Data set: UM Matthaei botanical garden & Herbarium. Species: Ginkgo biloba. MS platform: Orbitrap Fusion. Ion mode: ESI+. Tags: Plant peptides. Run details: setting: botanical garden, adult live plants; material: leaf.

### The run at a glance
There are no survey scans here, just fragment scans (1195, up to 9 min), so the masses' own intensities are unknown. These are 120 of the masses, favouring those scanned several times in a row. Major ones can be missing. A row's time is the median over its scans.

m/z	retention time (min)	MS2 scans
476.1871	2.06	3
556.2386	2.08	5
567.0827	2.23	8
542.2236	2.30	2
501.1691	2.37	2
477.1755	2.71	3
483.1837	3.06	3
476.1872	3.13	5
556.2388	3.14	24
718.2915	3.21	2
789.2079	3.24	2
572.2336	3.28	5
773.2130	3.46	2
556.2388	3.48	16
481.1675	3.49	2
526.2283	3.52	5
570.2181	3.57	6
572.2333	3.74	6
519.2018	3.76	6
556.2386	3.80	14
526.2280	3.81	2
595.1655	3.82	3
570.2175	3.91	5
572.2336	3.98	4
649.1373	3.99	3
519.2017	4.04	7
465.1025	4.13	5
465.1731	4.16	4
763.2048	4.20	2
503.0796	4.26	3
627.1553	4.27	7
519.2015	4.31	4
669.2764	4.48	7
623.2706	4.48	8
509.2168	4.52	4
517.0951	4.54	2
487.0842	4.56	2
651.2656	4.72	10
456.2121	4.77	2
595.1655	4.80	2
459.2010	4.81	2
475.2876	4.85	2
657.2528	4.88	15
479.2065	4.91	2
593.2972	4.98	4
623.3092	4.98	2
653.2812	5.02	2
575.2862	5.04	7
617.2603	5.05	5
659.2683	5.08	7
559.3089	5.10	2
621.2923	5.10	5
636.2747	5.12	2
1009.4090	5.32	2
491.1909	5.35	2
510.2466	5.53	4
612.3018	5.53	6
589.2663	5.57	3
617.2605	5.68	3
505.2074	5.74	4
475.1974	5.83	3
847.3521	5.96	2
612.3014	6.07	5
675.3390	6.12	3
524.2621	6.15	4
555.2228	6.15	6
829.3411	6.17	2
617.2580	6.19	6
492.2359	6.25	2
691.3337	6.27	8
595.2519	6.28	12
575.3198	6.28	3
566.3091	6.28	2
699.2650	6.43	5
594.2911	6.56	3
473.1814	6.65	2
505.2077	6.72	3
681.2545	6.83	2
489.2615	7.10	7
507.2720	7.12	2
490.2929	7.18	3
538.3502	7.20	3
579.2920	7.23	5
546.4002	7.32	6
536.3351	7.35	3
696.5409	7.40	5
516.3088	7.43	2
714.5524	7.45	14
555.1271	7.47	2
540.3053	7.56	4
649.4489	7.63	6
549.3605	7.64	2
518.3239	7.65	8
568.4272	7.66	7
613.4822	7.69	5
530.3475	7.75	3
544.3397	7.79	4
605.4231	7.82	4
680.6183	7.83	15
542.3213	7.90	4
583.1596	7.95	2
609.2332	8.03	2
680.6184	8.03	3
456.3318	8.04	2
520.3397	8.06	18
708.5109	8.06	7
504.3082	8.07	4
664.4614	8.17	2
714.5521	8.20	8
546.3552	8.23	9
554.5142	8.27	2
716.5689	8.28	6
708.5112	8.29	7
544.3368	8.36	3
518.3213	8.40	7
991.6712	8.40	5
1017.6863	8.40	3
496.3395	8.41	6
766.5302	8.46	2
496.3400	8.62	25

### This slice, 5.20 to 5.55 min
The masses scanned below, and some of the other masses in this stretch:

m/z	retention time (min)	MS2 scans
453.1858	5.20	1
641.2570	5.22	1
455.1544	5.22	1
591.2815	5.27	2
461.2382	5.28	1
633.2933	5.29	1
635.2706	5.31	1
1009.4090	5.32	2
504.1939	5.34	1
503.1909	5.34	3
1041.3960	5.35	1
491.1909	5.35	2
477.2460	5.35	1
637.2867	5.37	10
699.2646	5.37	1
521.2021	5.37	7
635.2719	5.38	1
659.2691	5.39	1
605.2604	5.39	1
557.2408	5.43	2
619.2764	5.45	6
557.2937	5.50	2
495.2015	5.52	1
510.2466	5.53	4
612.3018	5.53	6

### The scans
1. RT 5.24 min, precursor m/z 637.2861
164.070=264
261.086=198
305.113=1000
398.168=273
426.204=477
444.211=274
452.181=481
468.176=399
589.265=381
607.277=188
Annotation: Ion formula probably C33H41N4O9+. Another ion of the same compound would help confirm this.
Fragment ions:
  607.277: C32H39N4O8+
  589.265: C32H37N4O7+
  468.176: C24H26N3O7+
  452.181: C24H26N3O6+
  444.211: C20H32N2O9+•
  426.204: C23H28N3O5+
  305.113: C15H17N2O5+
  164.070: C9H10NO2+

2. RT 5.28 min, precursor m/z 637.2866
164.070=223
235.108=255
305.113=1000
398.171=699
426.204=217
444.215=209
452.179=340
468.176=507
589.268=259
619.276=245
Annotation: Ion formula probably C32H45O13+. This scan alone may not settle the call. Much of the strong signal is not assigned to this ion.

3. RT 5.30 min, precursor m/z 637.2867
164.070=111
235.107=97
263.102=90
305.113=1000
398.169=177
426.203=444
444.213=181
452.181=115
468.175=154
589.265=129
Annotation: Ion formula probably C32H45O13+. This scan alone may not settle the call. Much of the strong signal is not assigned to this ion.

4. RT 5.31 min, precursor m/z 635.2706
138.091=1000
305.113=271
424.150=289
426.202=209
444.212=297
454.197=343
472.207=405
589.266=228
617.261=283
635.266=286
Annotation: Likely formula C33H38N4O9 ([M+H]+, ion C33H39N4O9+).
Fragment ions:
  635.266: precursor
  617.261: C33H37N4O8+
  589.266: C32H37N4O7+
  472.207: C24H30N3O7+
  454.197: C24H28N3O6+
  444.212: C20H32N2O9+•
  426.202: C23H28N3O5+
  424.150: C22H22N3O6+
  305.113: C15H17N2O5+
  138.091: C8H12NO+

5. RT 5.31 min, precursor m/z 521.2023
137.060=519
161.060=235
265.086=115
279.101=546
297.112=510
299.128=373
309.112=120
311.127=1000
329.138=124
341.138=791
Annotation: The ion is C26H33O11+.
Ranked candidates for C26H32O11 [M+H]+:
  Dehydrodiconiferyl alcohol 4-O-beta-D-glucopyranoside, COc1cc(C2Oc3c(OC)cc(C=CCO)cc3C2CO)ccc1OC1OC(CO)C(O)C(O)C1O, p=11%
  something else, p=89%
Fragment ions:
  341.138: C20H21O5+
  329.138: C19H21O5+
  311.127: C19H19O4+
  309.112: C19H17O4+
  299.128: C18H19O4+
  297.112: C18H17O4+
  279.101: C18H15O3+
  265.086: C17H13O3+
  161.060: C10H9O2+
  137.060: C8H9O2+

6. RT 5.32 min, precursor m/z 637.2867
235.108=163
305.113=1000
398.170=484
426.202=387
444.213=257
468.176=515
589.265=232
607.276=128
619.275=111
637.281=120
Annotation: Ion formula probably C32H45O13+. This scan alone may not settle the call.

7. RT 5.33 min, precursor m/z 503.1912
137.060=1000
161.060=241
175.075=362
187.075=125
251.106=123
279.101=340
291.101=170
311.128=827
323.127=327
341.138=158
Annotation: The ion is C26H31O10+.
Fragment ions:
  341.138: C20H21O5+
  323.127: C20H19O4+
  311.128: C19H19O4+
  291.101: C19H15O3+
  279.101: C18H15O3+
  251.106: C17H15O2+
  187.075: C12H11O2+
  175.075: C11H11O2+
  161.060: C10H9O2+
  137.060: C8H9O2+

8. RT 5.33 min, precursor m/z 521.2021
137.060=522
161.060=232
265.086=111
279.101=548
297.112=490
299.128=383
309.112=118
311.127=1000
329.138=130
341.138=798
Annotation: The ion is C26H33O11+.
Ranked candidates for C26H32O11 [M+H]+:
  Dehydrodiconiferyl alcohol 4-O-beta-D-glucopyranoside, COc1cc(C2Oc3c(OC)cc(C=CCO)cc3C2CO)ccc1OC1OC(CO)C(O)C(O)C1O, p=11%
  something else, p=89%
Fragment ions:
  341.138: C20H21O5+
  329.138: C19H21O5+
  311.127: C19H19O4+
  309.112: C19H17O4+
  299.128: C18H19O4+
  297.112: C18H17O4+
  279.101: C18H15O3+
  265.086: C17H13O3+
  161.060: C10H9O2+
  137.060: C8H9O2+

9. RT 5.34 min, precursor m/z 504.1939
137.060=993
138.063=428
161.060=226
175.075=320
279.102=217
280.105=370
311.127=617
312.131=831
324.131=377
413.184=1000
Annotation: Mass differences fit C6H12O6 to 324.131. No formula scored well. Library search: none.

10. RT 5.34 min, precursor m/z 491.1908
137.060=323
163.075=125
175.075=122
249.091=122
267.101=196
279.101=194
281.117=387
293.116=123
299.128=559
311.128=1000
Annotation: The ion is C25H31O10+. Class: 2-arylbenzofuran flavonoids.
Fragment ions:
  311.128: C19H19O4+
  299.128: C18H19O4+
  281.117: C18H17O3+
  279.101: C18H15O3+
  267.101: C17H15O3+
  249.091: C17H13O2+
  175.075: C11H11O2+
  163.075: C10H11O2+
  137.060: C8H9O2+

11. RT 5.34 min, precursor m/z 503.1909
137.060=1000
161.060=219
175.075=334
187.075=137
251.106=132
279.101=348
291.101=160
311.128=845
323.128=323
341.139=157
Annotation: The ion is C26H31O10+.
Fragment ions:
  341.139: C20H21O5+
  323.128: C20H19O4+
  311.128: C19H19O4+
  291.101: C19H15O3+
  279.101: C18H15O3+
  251.106: C17H15O2+
  187.075: C12H11O2+
  175.075: C11H11O2+
  161.060: C10H9O2+
  137.060: C8H9O2+

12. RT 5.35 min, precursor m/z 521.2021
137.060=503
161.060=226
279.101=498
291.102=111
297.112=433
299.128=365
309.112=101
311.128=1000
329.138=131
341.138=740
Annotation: The ion is C26H33O11+.
Ranked candidates for C26H32O11 [M+H]+:
  Dehydrodiconiferyl alcohol 4-O-beta-D-glucopyranoside, COc1cc(C2Oc3c(OC)cc(C=CCO)cc3C2CO)ccc1OC1OC(CO)C(O)C(O)C1O, p=11%
  something else, p=89%
Fragment ions:
  341.138: C20H21O5+
  329.138: C19H21O5+
  311.128: C19H19O4+
  309.112: C19H17O4+
  299.128: C18H19O4+
  297.112: C18H17O4+
  279.101: C18H15O3+
  161.060: C10H9O2+
  137.060: C8H9O2+

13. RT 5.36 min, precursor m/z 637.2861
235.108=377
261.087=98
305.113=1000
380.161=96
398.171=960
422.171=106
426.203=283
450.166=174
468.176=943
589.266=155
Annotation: Ion formula probably C32H45O13+. This scan alone may not settle the call. Much of the strong signal is not assigned to this ion.

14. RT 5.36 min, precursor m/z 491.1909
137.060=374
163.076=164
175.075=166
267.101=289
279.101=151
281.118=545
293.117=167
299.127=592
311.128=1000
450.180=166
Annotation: The ion is C25H31O10+. Class: 2-arylbenzofuran flavonoids.
Fragment ions:
  311.128: C19H19O4+
  281.118: C18H17O3+
  267.101: C17H15O3+
  175.075: C11H11O2+
  163.076: C10H11O2+
  137.060: C8H9O2+

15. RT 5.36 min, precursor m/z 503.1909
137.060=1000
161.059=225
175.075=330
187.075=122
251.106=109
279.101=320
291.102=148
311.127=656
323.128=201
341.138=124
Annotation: The ion is C26H31O10+.
Fragment ions:
  341.138: C20H21O5+
  323.128: C20H19O4+
  311.127: C19H19O4+
  291.102: C19H15O3+
  279.101: C18H15O3+
  251.106: C17H15O2+
  187.075: C12H11O2+
  175.075: C11H11O2+
  161.059: C10H9O2+
  137.060: C8H9O2+

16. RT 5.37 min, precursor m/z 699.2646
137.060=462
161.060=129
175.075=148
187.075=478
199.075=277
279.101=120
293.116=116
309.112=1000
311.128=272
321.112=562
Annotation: Likely formula C36H42O14 ([M+H]+, ion C36H43O14+).
Fragment ions:
  321.112: C20H17O4+
  311.128: C19H19O4+
  309.112: C19H17O4+
  279.101: C18H15O3+
  199.075: C13H11O2+
  187.075: C12H11O2+
  175.075: C11H11O2+
  161.060: C10H9O2+
  137.060: C8H9O2+

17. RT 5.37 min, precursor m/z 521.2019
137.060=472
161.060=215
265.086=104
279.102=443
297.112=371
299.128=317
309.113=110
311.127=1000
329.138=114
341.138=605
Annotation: The ion is C26H33O11+.
Ranked candidates for C26H32O11 [M+H]+:
  Dehydrodiconiferyl alcohol 4-O-beta-D-glucopyranoside, COc1cc(C2Oc3c(OC)cc(C=CCO)cc3C2CO)ccc1OC1OC(CO)C(O)C(O)C1O, p=11%
  something else, p=89%
Fragment ions:
  341.138: C20H21O5+
  329.138: C19H21O5+
  311.127: C19H19O4+
  309.113: C19H17O4+
  299.128: C18H19O4+
  297.112: C18H17O4+
  279.102: C18H15O3+
  265.086: C17H13O3+
  161.060: C10H9O2+
  137.060: C8H9O2+

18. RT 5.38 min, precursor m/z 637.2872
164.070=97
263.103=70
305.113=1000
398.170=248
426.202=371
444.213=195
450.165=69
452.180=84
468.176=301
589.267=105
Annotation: Ion formula probably C32H45O13+. This scan alone may not settle the call. Much of the strong signal is not assigned to this ion.

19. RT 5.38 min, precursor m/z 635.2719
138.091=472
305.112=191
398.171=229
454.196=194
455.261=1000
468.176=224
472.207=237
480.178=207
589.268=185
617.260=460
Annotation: Likely formula C33H38N4O9 ([M+H]+, ion C33H39N4O9+).
Fragment ions:
  617.260: C33H37N4O8+
  472.207: C24H30N3O7+
  468.176: C24H26N3O7+
  454.196: C21H30N2O9+•
  398.171: C21H24N3O5+
  138.091: C8H12NO+

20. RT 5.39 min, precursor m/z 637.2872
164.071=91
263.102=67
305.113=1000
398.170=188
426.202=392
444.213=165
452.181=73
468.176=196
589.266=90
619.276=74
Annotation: Ion formula probably C32H45O13+. This scan alone may not settle the call. Much of the strong signal is not assigned to this ion.

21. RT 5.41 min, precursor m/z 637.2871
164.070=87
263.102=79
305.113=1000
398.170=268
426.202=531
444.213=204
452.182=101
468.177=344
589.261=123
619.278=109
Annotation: Ion formula probably C32H45O13+. This scan alone may not settle the call. Much of the strong signal is not assigned to this ion.

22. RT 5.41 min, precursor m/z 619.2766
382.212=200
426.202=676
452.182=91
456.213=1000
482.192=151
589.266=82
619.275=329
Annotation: Ion formula probably C33H39N4O8+. This scan alone may not settle the call.
Fragment ions:
  619.275: precursor
  589.266: C32H37N4O7+
  482.192: C25H28N3O7+
  456.213: C24H30N3O6+
  452.182: C24H26N3O6+
  426.202: C23H28N3O5+

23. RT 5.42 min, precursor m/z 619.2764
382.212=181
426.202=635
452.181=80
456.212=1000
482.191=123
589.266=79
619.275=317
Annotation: Ion formula probably C33H39N4O8+. This scan alone may not settle the call.
Fragment ions:
  619.275: precursor
  589.266: C32H37N4O7+
  456.212: C24H30N3O6+
  426.202: C23H28N3O5+
  382.212: C22H28N3O3+

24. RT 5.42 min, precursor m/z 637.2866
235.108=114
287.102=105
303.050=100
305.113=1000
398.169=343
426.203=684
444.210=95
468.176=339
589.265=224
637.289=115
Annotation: Ion formula probably C32H45O13+. This scan alone may not settle the call. Much of the strong signal is not assigned to this ion.

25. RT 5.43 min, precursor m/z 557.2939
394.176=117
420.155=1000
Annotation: Ion formula probably C26H46NaO11+. This scan alone may not settle the call. Much of the strong signal is not assigned to this ion.

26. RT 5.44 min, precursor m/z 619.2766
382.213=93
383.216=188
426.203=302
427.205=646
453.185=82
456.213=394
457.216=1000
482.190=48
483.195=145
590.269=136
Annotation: Ion formula probably C33H39N4O8+. This scan alone may not settle the call.
Fragment ions:
  483.195: C32H25N3O2+•
  457.216: C31H27N3O+•
  456.213: C24H30N3O6+
  426.203: C23H28N3O5+
  382.213: C22H28N3O3+

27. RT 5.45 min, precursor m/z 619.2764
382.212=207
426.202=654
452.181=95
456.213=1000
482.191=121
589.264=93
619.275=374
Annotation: Ion formula probably C33H39N4O8+. This scan alone may not settle the call.
Fragment ions:
  619.275: precursor
  456.213: C24H30N3O6+
  452.181: C24H26N3O6+
  426.202: C23H28N3O5+
  382.212: C22H28N3O3+

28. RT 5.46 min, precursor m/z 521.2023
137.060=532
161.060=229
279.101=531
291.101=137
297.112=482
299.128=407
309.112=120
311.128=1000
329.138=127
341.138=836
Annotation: The ion is C26H33O11+.
Ranked candidates for C26H32O11 [M+H]+:
  Dehydrodiconiferyl alcohol 4-O-beta-D-glucopyranoside, COc1cc(C2Oc3c(OC)cc(C=CCO)cc3C2CO)ccc1OC1OC(CO)C(O)C(O)C1O, p=11%
  something else, p=89%
Fragment ions:
  341.138: C20H21O5+
  311.128: C19H19O4+
  309.112: C19H17O4+
  299.128: C18H19O4+
  297.112: C18H17O4+
  279.101: C18H15O3+
  161.060: C10H9O2+
  137.060: C8H9O2+

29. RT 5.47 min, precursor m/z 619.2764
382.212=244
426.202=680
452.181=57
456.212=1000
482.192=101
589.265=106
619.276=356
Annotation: Ion formula probably C33H39N4O8+. This scan alone may not settle the call.
Fragment ions:
  619.276: precursor
  589.265: C32H37N4O7+
  482.192: C25H28N3O7+
  456.212: C24H30N3O6+
  426.202: C23H28N3O5+
  382.212: C22H28N3O3+

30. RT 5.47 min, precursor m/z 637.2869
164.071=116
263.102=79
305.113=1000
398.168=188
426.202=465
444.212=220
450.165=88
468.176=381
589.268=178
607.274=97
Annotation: Ion formula probably C32H45O13+. This scan alone may not settle the call. Much of the strong signal is not assigned to this ion.

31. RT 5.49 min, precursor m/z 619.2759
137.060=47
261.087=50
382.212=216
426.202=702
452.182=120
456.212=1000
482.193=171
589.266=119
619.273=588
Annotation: Mass differences fit CH2O to 589.266. No formula scored well. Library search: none.

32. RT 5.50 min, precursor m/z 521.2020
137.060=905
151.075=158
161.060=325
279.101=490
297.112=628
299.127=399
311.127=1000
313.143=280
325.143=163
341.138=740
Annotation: The ion is C26H33O11+.
Ranked candidates for C26H32O11 [M+H]+:
  Dehydrodiconiferyl alcohol 4-O-beta-D-glucopyranoside, COc1cc(C2Oc3c(OC)cc(C=CCO)cc3C2CO)ccc1OC1OC(CO)C(O)C(O)C1O, p=11%
  something else, p=89%
Fragment ions:
  325.143: C20H21O4+
  311.127: C19H19O4+
  299.127: C18H19O4+
  297.112: C18H17O4+
  279.101: C18H15O3+
  161.060: C10H9O2+
  151.075: C9H11O2+
  137.060: C8H9O2+

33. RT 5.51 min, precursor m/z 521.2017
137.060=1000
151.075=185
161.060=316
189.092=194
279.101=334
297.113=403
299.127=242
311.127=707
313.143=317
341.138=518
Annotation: The ion is C26H33O11+.
Ranked candidates for C26H32O11 [M+H]+:
  Dehydrodiconiferyl alcohol 4-O-beta-D-glucopyranoside, COc1cc(C2Oc3c(OC)cc(C=CCO)cc3C2CO)ccc1OC1OC(CO)C(O)C(O)C1O, p=11%
  something else, p=89%
Fragment ions:
  341.138: C20H21O5+
  311.127: C19H19O4+
  297.113: C18H17O4+
  189.092: C12H13O2+
  161.060: C10H9O2+
  151.075: C9H11O2+
  137.060: C8H9O2+

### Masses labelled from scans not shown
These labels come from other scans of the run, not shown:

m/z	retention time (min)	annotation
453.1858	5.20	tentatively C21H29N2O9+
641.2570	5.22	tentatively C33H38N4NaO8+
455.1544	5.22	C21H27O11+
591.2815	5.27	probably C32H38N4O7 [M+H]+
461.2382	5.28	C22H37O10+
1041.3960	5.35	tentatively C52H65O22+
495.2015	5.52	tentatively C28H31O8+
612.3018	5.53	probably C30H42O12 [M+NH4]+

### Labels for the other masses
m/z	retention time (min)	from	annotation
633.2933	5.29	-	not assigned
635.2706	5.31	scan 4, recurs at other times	probably C33H38N4O9 [M+H]+ (perhaps background, or a peak's tail)
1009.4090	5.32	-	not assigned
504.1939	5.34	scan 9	not assigned
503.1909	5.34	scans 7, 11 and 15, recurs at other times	C26H31O10+ (perhaps background, or a peak's tail)
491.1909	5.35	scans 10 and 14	C25H31O10+
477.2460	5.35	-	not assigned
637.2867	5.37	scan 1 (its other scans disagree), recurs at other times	tentatively C33H41N4O9+ (perhaps background, or a peak's tail)
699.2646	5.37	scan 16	probably C36H42O14 [M+H]+
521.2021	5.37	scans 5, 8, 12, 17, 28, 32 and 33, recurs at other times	C26H33O11+ (perhaps background, or a peak's tail)
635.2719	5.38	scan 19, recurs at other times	probably C33H38N4O9 [M+H]+ (perhaps background, or a peak's tail)
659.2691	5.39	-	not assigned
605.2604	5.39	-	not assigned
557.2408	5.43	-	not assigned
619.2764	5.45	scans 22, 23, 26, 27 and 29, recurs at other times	tentatively C33H39N4O8+ (perhaps background, or a peak's tail)
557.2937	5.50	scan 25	tentatively C26H46NaO11+ (the spectrum may be mixed)
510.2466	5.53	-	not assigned